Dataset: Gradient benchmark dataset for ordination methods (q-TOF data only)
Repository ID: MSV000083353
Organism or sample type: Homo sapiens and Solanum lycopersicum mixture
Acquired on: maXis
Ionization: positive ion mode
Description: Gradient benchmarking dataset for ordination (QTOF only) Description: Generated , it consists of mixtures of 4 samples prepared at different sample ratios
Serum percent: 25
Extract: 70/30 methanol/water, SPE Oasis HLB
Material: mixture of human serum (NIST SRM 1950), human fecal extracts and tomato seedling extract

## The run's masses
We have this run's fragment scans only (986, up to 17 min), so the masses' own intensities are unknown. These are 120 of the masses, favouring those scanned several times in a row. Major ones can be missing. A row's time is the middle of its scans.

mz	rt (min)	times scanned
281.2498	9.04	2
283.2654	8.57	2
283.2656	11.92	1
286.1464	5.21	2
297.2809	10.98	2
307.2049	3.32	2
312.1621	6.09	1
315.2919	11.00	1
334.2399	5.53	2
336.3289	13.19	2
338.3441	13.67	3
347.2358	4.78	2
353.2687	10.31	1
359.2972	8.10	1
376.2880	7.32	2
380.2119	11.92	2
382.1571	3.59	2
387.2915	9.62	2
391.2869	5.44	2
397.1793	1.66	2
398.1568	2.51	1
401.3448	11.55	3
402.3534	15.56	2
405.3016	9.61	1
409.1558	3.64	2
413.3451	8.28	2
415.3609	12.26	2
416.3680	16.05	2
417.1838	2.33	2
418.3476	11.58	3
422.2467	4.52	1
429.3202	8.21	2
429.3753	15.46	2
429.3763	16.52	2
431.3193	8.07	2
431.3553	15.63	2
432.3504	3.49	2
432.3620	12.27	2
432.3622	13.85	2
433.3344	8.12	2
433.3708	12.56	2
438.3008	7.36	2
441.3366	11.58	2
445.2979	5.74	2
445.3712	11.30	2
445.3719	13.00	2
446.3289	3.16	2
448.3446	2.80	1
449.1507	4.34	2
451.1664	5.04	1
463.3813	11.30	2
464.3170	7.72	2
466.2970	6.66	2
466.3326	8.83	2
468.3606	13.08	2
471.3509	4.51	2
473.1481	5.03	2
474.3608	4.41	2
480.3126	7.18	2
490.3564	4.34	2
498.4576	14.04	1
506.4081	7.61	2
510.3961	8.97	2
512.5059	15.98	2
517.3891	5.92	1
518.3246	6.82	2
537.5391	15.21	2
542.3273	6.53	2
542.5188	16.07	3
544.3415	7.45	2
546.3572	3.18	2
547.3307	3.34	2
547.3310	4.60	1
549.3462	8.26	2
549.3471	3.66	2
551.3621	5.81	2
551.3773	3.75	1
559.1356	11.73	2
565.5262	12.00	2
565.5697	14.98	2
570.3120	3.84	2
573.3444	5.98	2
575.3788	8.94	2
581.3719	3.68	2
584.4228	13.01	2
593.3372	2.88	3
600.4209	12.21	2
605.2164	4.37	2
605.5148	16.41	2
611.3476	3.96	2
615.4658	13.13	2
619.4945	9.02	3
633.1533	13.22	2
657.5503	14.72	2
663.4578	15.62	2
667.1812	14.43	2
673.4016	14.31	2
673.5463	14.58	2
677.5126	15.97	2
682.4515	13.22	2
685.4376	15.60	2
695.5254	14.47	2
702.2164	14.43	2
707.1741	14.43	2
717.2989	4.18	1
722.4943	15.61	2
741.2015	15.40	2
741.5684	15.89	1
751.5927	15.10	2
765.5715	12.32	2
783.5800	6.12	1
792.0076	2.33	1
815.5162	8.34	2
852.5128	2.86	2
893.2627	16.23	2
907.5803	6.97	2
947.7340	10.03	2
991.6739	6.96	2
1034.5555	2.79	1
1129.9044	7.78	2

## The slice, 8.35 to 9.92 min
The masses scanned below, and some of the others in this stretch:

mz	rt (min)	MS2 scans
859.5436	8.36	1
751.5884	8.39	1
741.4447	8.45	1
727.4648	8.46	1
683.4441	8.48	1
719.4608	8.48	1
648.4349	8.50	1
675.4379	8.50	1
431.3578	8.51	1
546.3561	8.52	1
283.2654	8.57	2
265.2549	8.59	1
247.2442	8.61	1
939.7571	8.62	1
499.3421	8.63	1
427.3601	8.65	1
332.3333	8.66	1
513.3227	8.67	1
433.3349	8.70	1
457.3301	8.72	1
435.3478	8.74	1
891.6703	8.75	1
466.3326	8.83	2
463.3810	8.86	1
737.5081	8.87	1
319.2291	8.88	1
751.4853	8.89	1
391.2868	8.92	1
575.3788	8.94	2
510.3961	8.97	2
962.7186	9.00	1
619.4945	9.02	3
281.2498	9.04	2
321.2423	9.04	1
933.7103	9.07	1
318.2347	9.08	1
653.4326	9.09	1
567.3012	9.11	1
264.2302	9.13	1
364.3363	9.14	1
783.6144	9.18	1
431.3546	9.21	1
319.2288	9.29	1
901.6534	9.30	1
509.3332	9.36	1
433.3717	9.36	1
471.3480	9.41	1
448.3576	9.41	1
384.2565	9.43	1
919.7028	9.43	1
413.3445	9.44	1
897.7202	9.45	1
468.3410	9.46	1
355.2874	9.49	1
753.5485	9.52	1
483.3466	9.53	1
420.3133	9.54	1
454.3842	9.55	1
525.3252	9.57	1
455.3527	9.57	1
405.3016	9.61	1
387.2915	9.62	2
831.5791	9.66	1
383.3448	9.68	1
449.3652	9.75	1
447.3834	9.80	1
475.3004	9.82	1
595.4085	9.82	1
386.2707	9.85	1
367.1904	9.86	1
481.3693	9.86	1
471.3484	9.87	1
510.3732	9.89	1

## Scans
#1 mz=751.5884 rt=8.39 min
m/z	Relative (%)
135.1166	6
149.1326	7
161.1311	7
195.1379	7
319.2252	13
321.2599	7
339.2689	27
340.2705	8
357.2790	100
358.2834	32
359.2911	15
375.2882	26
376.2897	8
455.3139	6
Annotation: Tentative composition C48H79O6+.
Peak formulas, by exact mass: 135.1166 C10H15+; 149.1326 C11H17+; 195.1379 C12H19O2+; 319.2252 C20H31O3+; 339.2689 C24H35O+; 357.2790 C24H37O2+; 375.2882 C24H39O3+; 455.3139 C29H43O4+

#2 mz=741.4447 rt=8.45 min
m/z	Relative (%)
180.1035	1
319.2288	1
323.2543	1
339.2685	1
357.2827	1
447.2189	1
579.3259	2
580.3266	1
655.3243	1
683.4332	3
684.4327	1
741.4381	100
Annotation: Tentative composition C37H66NaO13+. This ion alone may not settle the call.

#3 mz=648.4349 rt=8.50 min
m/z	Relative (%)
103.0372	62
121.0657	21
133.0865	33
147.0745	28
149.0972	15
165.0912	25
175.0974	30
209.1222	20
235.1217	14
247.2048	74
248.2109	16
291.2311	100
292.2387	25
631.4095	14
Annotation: Tentative composition C33H62NO11+. This ion alone may not settle the call.
Peak formulas, by exact mass: 121.0657 C8H9O+; 133.0865 C6H13O3+; 165.0912 C10H13O2+; 175.0974 C8H15O4+; 247.2048 C17H27O+; 291.2311 C19H31O2+; 292.2387 C19H32O2+•

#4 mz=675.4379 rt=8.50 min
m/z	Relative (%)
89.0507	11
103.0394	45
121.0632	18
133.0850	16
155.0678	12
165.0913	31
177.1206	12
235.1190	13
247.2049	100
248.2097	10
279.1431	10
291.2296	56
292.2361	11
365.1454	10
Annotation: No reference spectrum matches. No formula scored well. Small ions: 103.0394 C4H7O3+.

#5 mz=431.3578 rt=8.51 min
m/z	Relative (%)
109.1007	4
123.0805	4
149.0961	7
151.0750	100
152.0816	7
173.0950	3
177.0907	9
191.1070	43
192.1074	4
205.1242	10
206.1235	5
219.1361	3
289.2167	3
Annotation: Tentative composition C28H47O3+. Likely class: Prenol lipids.
Peak formulas, by exact mass: 149.0961 C10H13O+; 151.0750 C9H11O2+; 177.0907 C11H13O2+; 191.1070 C12H15O2+
Ranked candidates for C28H46O3 [M+H]+: Cc1c(O)cc2c(c1C)OC(C)(CCCC(C)CCCC(C)CCCC(C)C=O)CC2 (in silico), p=0.13; Cc1c(O)cc2c(c1C)OC(C)(CCCC(C)CCCC(C)CCC1OC1(C)C)CC2 (in silico), p=0.04; none of these, p=0.83

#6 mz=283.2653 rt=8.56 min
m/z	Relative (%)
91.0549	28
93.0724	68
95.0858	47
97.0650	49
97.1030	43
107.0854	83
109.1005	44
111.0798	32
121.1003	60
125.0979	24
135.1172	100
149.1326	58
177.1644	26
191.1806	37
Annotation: C18H35O2+; most likely C18H34O2 as [M+H]+. No structure assigned. Likely class: Fatty Acyls.
Peak formulas, by exact mass: 91.0549 C7H7+; 95.0858 C7H11+; 97.0650 C6H9O+; 107.0854 C8H11+; 109.1005 C8H13+; 111.0798 C7H11O+; 121.1003 C9H13+; 135.1172 C10H15+; 149.1326 C11H17+

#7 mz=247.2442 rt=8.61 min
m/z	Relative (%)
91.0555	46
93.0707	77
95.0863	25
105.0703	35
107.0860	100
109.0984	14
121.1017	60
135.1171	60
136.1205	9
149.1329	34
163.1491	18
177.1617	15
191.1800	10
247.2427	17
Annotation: Elutes with scan 6, and the two masses fit one molecule, C18H34O2, as [M+H]+ there and [M+H-2H2O]+ here. The ion is then C18H31+.
Peak formulas, by exact mass: 93.0707 C7H9+; 95.0863 C7H11+; 105.0703 C8H9+; 107.0860 C8H11+; 121.1017 C9H13+; 135.1171 C10H15+; 149.1329 C11H17+ (C7H14 lost); 163.1491 C12H19+ (C6H12 lost); 191.1800 C14H23+ (C4H8 lost); 247.2427 precursor

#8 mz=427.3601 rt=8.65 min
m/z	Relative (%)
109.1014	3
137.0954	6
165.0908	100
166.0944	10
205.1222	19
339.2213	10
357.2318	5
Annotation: C29H47O2+; most likely C29H46O2 as [M+H]+. No structure assigned.
Peak formulas, by exact mass: 137.0954 C9H13O+; 165.0908 C10H13O2+; 205.1222 C13H17O2+

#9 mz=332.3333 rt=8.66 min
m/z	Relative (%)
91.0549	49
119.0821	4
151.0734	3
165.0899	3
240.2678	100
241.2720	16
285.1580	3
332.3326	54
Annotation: [M]+ of C23H42N; a weak lead is Benzyl-dimethyl-tetradecylammonium, CCCCCCCCCCCCCC[N+](C)(C)Cc1ccccc1 or something close to it. This scan alone may not settle the call.
Peak formulas, by exact mass: 91.0549 C7H7+; 240.2678 C16H34N+ (C7H8 lost); 332.3326 precursor
Ranked candidates for C23H42N [M]+: Benzyl-dimethyl-tetradecylammonium, CCCCCCCCCCCCCC[N+](C)(C)Cc1ccccc1, p=0.26; none of these, p=0.74

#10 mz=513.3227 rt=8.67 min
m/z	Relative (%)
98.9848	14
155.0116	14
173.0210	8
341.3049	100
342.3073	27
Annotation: A weak lead: LPG 18:0, C24H49O9P, [M+H]+. This scan alone may not settle the call.
Peak formulas, by exact mass: 98.9848 H4O4P+; 173.0210 C3H10O6P+; 341.3049 C21H41O3+

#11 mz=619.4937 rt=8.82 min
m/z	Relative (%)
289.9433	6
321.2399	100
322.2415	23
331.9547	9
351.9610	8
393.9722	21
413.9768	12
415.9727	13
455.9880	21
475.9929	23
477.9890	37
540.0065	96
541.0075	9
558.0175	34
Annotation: Tentative composition C36H68NaO6+. This scan alone may not settle the call. Some main peaks are unassigned, so the spectrum may be mixed.

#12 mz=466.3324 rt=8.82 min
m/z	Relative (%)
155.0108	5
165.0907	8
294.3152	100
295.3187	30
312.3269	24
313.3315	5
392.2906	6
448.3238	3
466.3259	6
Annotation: Ion formula C23H49NO6P+; adduct and structure open. Likely class: Glycerophospholipids.
Peak formulas, by exact mass: 155.0108 C3H8O5P+; 165.0907 C10H13O2+; 294.3152 C20H40N+; 312.3269 C20H42NO+; 392.2906 C20H43NO4P+ (C3H6O2 lost); 466.3259 precursor

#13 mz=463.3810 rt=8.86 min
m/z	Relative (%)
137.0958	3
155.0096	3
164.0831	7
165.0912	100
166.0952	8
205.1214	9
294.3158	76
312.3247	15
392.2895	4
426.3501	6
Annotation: C29H51O4+; most likely C29H50O4 as [M+H]+. No structure assigned. Likely class: Prenol lipids.
Peak formulas, by exact mass: 165.0912 C10H13O2+; 205.1214 C13H17O2+
Ranked candidates for C29H50O4 [M+H]+: Cc1c(C)c2c(c(C)c1O)CCC(C)(CCCC(C)CC(O)CC(C)CCCC(C)(C)O)O2, p=0.16; Cc1c(C)c2c(c(C)c1O)CCC(C)(CCCC(C)CCCC(C)(O)CCCC(C)(C)O)O2, p=0.04; Cc1c(C)c2c(c(C)c1O)CCC(C)(CCC(O)C(C)(O)CCCC(C)CCCC(C)C)O2 (in silico), p=0.03; none of these, p=0.77

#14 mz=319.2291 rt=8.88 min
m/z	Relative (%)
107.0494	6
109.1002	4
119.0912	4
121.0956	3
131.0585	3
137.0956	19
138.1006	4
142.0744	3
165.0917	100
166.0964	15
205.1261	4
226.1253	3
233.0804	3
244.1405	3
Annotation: C20H31O3+; most likely C20H30O3 as [M+H]+. No structure assigned. Likely class: Benzopyrans. This scan alone may not settle the call.
Peak formulas, by exact mass: 107.0494 C7H7O+; 137.0956 C9H13O+; 165.0917 C10H13O2+
Ranked candidates for C20H30O3 [M+H]+: CC(=O)C(C)CCCC1(C)CCc2c(C)c(O)c(C)c(C)c2O1, p=0.43; CCCCCCC1(C)CCc2c(C=O)c(OC)c(C)c(C)c2O1, p=0.13; Cc1c(C)c2c(c(C)c1O)CCC(C)(CC1CC(C)CCO1)O2, p=0.07; Cc1c(C)c2c(c(C)c1O)CC(C)C(C)(C1CC(C)CCO1)O2, p=0.04; none of these, p=0.33

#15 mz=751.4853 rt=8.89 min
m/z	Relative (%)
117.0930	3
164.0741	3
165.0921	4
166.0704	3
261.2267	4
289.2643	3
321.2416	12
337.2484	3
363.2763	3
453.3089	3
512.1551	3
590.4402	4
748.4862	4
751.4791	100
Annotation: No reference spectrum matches. No formula scored well.

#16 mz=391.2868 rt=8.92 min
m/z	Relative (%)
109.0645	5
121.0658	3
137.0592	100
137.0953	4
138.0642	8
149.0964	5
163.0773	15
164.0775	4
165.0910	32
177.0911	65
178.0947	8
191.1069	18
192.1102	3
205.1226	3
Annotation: Ion formula C24H39O4+; adduct and structure open.
Peak formulas, by exact mass: 109.0645 C7H9O+; 137.0592 C8H9O2+; 149.0964 C10H13O+; 165.0910 C10H13O2+; 177.0911 C11H13O2+; 191.1069 C12H15O2+

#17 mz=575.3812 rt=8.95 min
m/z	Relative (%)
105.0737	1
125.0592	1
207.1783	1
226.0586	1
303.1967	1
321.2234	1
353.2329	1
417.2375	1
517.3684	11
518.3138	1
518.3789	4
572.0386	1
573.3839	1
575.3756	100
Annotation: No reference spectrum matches. No formula scored well.

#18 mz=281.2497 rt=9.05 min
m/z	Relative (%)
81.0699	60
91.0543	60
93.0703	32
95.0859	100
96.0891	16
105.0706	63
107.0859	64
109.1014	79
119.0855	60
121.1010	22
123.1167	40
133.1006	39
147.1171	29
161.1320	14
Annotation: Ion formula C18H33O2+; adduct and structure open. Likely class: Fatty Acyls.
Peak formulas, by exact mass: 81.0699 C6H9+; 91.0543 C7H7+; 93.0703 C7H9+; 95.0859 C7H11+; 105.0706 C8H9+; 107.0859 C8H11+; 109.1014 C8H13+; 119.0855 C9H11+; 121.1010 C9H13+; 123.1167 C9H15+; 133.1006 C10H13+; 147.1171 C11H15+

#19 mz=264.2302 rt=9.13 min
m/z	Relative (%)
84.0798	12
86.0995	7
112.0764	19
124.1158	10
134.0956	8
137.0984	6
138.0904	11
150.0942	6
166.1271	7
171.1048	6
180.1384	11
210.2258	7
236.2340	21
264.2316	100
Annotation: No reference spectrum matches. No formula scored well. Precursor loses CO to 236.2340.

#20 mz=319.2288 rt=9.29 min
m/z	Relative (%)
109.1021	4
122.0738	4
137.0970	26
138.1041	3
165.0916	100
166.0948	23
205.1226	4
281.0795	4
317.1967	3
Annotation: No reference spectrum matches. Ranked ion formulas (unconfirmed): C20H31O3+, score 0.26. Small ions: 165.0916 C10H13O2+.

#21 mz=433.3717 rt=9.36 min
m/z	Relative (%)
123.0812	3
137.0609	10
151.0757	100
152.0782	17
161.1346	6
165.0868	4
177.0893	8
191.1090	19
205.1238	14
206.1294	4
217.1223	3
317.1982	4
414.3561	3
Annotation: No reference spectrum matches. Ranked ion formulas (unconfirmed): C28H49O3+, score 0.28.

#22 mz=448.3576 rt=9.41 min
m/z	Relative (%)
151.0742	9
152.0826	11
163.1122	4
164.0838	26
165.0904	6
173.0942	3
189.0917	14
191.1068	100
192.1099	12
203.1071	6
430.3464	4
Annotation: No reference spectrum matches. Ranked ion formulas (unconfirmed): C24H51NO4P+, score 0.53; C26H46N3O3+, score 0.18. If right, neutral C24H50NO4P, [M+H]+.

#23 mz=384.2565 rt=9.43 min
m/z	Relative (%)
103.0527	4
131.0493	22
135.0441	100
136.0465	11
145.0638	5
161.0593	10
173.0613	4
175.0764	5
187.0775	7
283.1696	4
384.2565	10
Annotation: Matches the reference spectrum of guineensine. Formula C24H33NO3, ion [M+H]+, structure CC(C)CNC(=O)C=CC=CCCCCCCC=Cc1ccc2c(c1)OCO2. Chain isomers are possible. (Benzodioxoles).
Peak formulas, by exact mass: 131.0493 C9H7O+; 135.0441 C8H7O2+; 161.0593 C10H9O2+; 283.1696 C19H23O2+; 384.2565 precursor

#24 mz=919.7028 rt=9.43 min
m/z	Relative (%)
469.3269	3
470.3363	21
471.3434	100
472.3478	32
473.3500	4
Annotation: Tentative composition C56H96NaO8+.
Peak formulas, by exact mass: 470.3363 C28H47NaO4+•; 471.3434 C28H48NaO4+

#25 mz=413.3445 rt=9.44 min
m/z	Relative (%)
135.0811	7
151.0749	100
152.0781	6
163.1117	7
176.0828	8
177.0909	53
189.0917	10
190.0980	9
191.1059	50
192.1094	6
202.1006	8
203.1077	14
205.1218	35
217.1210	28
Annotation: [M+H]+ of C28H44O2; a weak lead is CC(C)=CCCC(C)CCCC(C)=CCCC1(C)CCc2cc(O)c(C)c(C)c2O1 or something close to it.
Peak formulas, by exact mass: 135.0811 C9H11O+; 151.0749 C9H11O2+; 163.1117 C11H15O+; 177.0909 C11H13O2+; 189.0917 C12H13O2+; 191.1059 C12H15O2+; 203.1077 C13H15O2+; 205.1218 C13H17O2+
Ranked candidates for C28H44O2 [M+H]+: CC(C)=CCCC(C)CCCC(C)=CCCC1(C)CCc2cc(O)c(C)c(C)c2O1, p=0.26; CC(=CCCC1(C)CCc2c(C)c(O)cc(C)c2O1)CCC=C(C)CCCC(C)C, p=0.20; C=CC(C(C)CCC=C(C)CCCC(C)C)C1(C)CCc2c(C)c(O)cc(C)c2O1, p=0.03; none of these, p=0.51

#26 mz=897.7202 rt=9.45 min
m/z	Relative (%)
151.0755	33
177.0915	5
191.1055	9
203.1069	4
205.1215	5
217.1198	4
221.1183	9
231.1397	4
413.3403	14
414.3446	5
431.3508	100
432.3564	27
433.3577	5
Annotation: Tentative composition C56H97O8+.
Peak formulas, by exact mass: 151.0755 C9H11O2+; 177.0915 C11H13O2+; 203.1069 C13H15O2+; 205.1215 C13H17O2+; 221.1183 C13H17O3+; 413.3403 C28H45O2+; 431.3508 C28H47O3+

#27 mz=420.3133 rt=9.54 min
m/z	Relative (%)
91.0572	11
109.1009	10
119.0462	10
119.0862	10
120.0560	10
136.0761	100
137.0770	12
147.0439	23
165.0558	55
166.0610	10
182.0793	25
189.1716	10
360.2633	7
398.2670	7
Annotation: Likely Tyr-C16:0, CCCCCCCCCCCCCCCC(=O)NC(Cc1ccc(O)cc1)C(=O)O or a close isomer (C25H41NO4, [M+H]+). Likely class: Carboxylic acids and derivatives.
Peak formulas, by exact mass: 109.1009 C8H13+; 119.0862 C9H11+; 136.0761 C8H10NO+; 147.0439 C9H7O2+
Ranked candidates for C25H41NO4 [M+H]+: Tyr-C16:0, CCCCCCCCCCCCCCCC(=O)NC(Cc1ccc(O)cc1)C(=O)O, p=0.37; none of these, p=0.63

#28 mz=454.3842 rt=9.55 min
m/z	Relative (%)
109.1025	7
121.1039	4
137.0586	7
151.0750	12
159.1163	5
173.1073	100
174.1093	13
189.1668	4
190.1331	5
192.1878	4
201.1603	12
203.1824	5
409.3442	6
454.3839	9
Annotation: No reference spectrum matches. No formula scored well. Small ions: 173.1073 C11H13N2+, 159.1163 C12H15+.

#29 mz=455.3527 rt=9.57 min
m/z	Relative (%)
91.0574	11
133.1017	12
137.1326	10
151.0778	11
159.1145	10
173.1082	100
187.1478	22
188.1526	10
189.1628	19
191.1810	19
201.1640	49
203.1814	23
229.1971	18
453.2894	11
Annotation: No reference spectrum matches. No formula scored well. Small ions: 137.1326 C10H17+, 133.1017 C10H13+.

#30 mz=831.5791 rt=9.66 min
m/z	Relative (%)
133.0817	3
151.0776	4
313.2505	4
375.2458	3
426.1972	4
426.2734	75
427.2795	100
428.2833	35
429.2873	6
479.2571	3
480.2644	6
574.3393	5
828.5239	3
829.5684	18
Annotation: Tentative composition C50H80NaO8+. This ion alone may not settle the call.

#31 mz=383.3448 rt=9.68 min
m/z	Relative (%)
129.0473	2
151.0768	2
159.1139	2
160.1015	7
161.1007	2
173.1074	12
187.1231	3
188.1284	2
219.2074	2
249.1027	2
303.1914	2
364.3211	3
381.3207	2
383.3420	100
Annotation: Tentative composition C26H43N2+.

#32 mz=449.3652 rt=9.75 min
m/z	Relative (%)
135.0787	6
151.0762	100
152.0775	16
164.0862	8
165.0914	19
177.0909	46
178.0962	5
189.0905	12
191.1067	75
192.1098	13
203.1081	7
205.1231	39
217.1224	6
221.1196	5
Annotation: Tentative composition C28H49O4+. This ion alone may not settle the call.
Peak formulas, by exact mass: 151.0762 C9H11O2+; 165.0914 C10H13O2+; 177.0909 C11H13O2+; 189.0905 C12H13O2+; 191.1067 C12H15O2+; 205.1231 C13H17O2+; 217.1224 C14H17O2+

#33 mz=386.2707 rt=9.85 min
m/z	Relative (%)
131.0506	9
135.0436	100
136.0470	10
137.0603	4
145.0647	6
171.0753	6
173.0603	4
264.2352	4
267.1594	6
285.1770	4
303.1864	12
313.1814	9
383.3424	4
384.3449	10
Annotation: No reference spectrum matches. Ranked ion formulas (unconfirmed): C24H36NO3+, score 0.35.

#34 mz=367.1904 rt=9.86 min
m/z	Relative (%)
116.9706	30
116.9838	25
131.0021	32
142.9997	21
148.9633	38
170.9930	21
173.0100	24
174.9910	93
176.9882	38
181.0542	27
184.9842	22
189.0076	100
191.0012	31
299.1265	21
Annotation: Probably not a sample metabolite as such: calcium adduct ion, CaC15H32N2O4Na+.

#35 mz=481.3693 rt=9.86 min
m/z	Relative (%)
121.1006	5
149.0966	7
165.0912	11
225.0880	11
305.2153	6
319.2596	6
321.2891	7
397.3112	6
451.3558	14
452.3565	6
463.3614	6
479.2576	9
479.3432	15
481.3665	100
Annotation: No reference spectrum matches. No formula scored well. Precursor loses CH2O to 451.3558. Small ions: 149.0966 C10H13O+, 121.1006 C9H13+.

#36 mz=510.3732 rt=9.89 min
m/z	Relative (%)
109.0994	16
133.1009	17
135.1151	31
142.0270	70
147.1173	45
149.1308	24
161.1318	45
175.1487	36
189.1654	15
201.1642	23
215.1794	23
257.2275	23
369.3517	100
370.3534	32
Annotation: [M+H]+ of C29H52NO4P; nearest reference CC(C)CCCC(C)C1CCC2C3CC=C4CC(OP(=O)(O)OCCN)CCC4(C)C3CCC12C, or a close isomer.
Peak formulas, by exact mass: 133.1009 C10H13+; 142.0270 C2H9NO4P+; 147.1173 C11H15+; 161.1318 C12H17+; 175.1487 C13H19+; 201.1642 C15H21+; 215.1794 C16H23+; 257.2275 C19H29+; 369.3517 C27H45+

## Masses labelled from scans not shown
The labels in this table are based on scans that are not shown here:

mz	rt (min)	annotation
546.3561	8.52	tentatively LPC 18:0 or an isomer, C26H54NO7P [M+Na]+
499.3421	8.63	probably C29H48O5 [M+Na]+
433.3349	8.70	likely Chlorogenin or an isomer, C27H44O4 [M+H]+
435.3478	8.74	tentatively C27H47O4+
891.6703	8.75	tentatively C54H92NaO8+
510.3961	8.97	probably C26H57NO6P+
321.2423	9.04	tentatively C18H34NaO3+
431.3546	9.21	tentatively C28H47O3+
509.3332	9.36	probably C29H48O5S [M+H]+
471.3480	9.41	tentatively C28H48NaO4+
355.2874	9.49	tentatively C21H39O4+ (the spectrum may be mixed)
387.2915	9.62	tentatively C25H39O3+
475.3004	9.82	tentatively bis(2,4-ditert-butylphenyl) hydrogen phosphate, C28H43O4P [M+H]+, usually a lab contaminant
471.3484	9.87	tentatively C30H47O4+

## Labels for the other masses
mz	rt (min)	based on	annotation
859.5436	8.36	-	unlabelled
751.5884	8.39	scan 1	tentatively C48H79O6+
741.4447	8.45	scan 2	tentatively C37H66NaO13+
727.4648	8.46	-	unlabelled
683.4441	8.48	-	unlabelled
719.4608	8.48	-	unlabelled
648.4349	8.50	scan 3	tentatively C33H62NO11+
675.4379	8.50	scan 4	unlabelled
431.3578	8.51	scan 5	tentatively C28H47O3+
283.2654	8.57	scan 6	probably C18H34O2 [M+H]+
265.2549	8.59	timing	probably [M+H-H2O]+ of the molecule that gives 283.2654 (C18H34O2)
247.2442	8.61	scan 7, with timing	probably [M+H-2H2O]+ of the molecule that gives 283.2654 (C18H34O2)
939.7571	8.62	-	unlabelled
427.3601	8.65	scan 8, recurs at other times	probably C29H46O2 [M+H]+ (perhaps background, or a peak's tail)
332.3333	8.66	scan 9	tentatively Benzyl-dimethyl-tetradecylammonium or an isomer, C23H42N [M]+, usually a lab contaminant
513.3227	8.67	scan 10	tentatively LPG 18:0, C24H49O9P [M+H]+
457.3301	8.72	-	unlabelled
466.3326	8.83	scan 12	C23H49NO6P+
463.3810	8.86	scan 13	probably C29H50O4 [M+H]+
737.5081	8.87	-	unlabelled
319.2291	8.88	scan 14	probably C20H30O3 [M+H]+
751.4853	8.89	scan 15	unlabelled
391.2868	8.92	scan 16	C24H39O4+
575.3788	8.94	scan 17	unlabelled
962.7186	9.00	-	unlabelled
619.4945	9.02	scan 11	tentatively C36H68NaO6+ (the spectrum may be mixed)
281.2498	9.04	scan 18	C18H33O2+
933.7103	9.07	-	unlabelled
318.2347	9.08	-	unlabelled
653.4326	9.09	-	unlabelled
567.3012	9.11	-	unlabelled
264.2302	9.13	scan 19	unlabelled
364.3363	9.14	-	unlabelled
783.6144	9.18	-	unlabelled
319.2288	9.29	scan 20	unlabelled
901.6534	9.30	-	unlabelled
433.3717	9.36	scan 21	unlabelled
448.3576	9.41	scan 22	unlabelled
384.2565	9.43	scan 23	putatively guineensine or an isomer, C24H33NO3 [M+H]+
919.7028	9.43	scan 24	tentatively C56H96NaO8+
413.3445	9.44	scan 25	tentatively CC(C)=CCCC(C)CCCC(C)=CCCC1(C)CCc2cc(O)c(C)c(C)c2O1 or an isomer, C28H44O2 [M+H]+
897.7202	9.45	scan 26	tentatively C56H97O8+
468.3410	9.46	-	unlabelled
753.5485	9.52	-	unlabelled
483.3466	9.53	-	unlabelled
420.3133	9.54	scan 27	likely Tyr-C16:0 or an isomer, C25H41NO4 [M+H]+
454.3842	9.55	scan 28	unlabelled
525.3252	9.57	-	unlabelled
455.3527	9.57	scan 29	unlabelled
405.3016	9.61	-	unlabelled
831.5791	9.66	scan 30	tentatively C50H80NaO8+
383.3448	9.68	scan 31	tentatively C26H43N2+
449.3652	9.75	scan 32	tentatively C28H49O4+
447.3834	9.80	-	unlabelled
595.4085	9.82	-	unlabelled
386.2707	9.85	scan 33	unlabelled
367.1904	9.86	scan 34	probably a calcium adduct ion
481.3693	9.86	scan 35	unlabelled
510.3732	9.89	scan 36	tentatively CC(C)CCCC(C)C1CCC2C3CC=C4CC(OP(=O)(O)OCCN)CCC4(C)C3CCC12C or an isomer, C29H52NO4P [M+H]+

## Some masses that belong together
- At 8.57 min, 3 masses probably come from one molecule, C18H34O2: 283.2654 [M+H]+, 265.2549 [M+H-H2O]+ and 247.2442 [M+H-2H2O]+.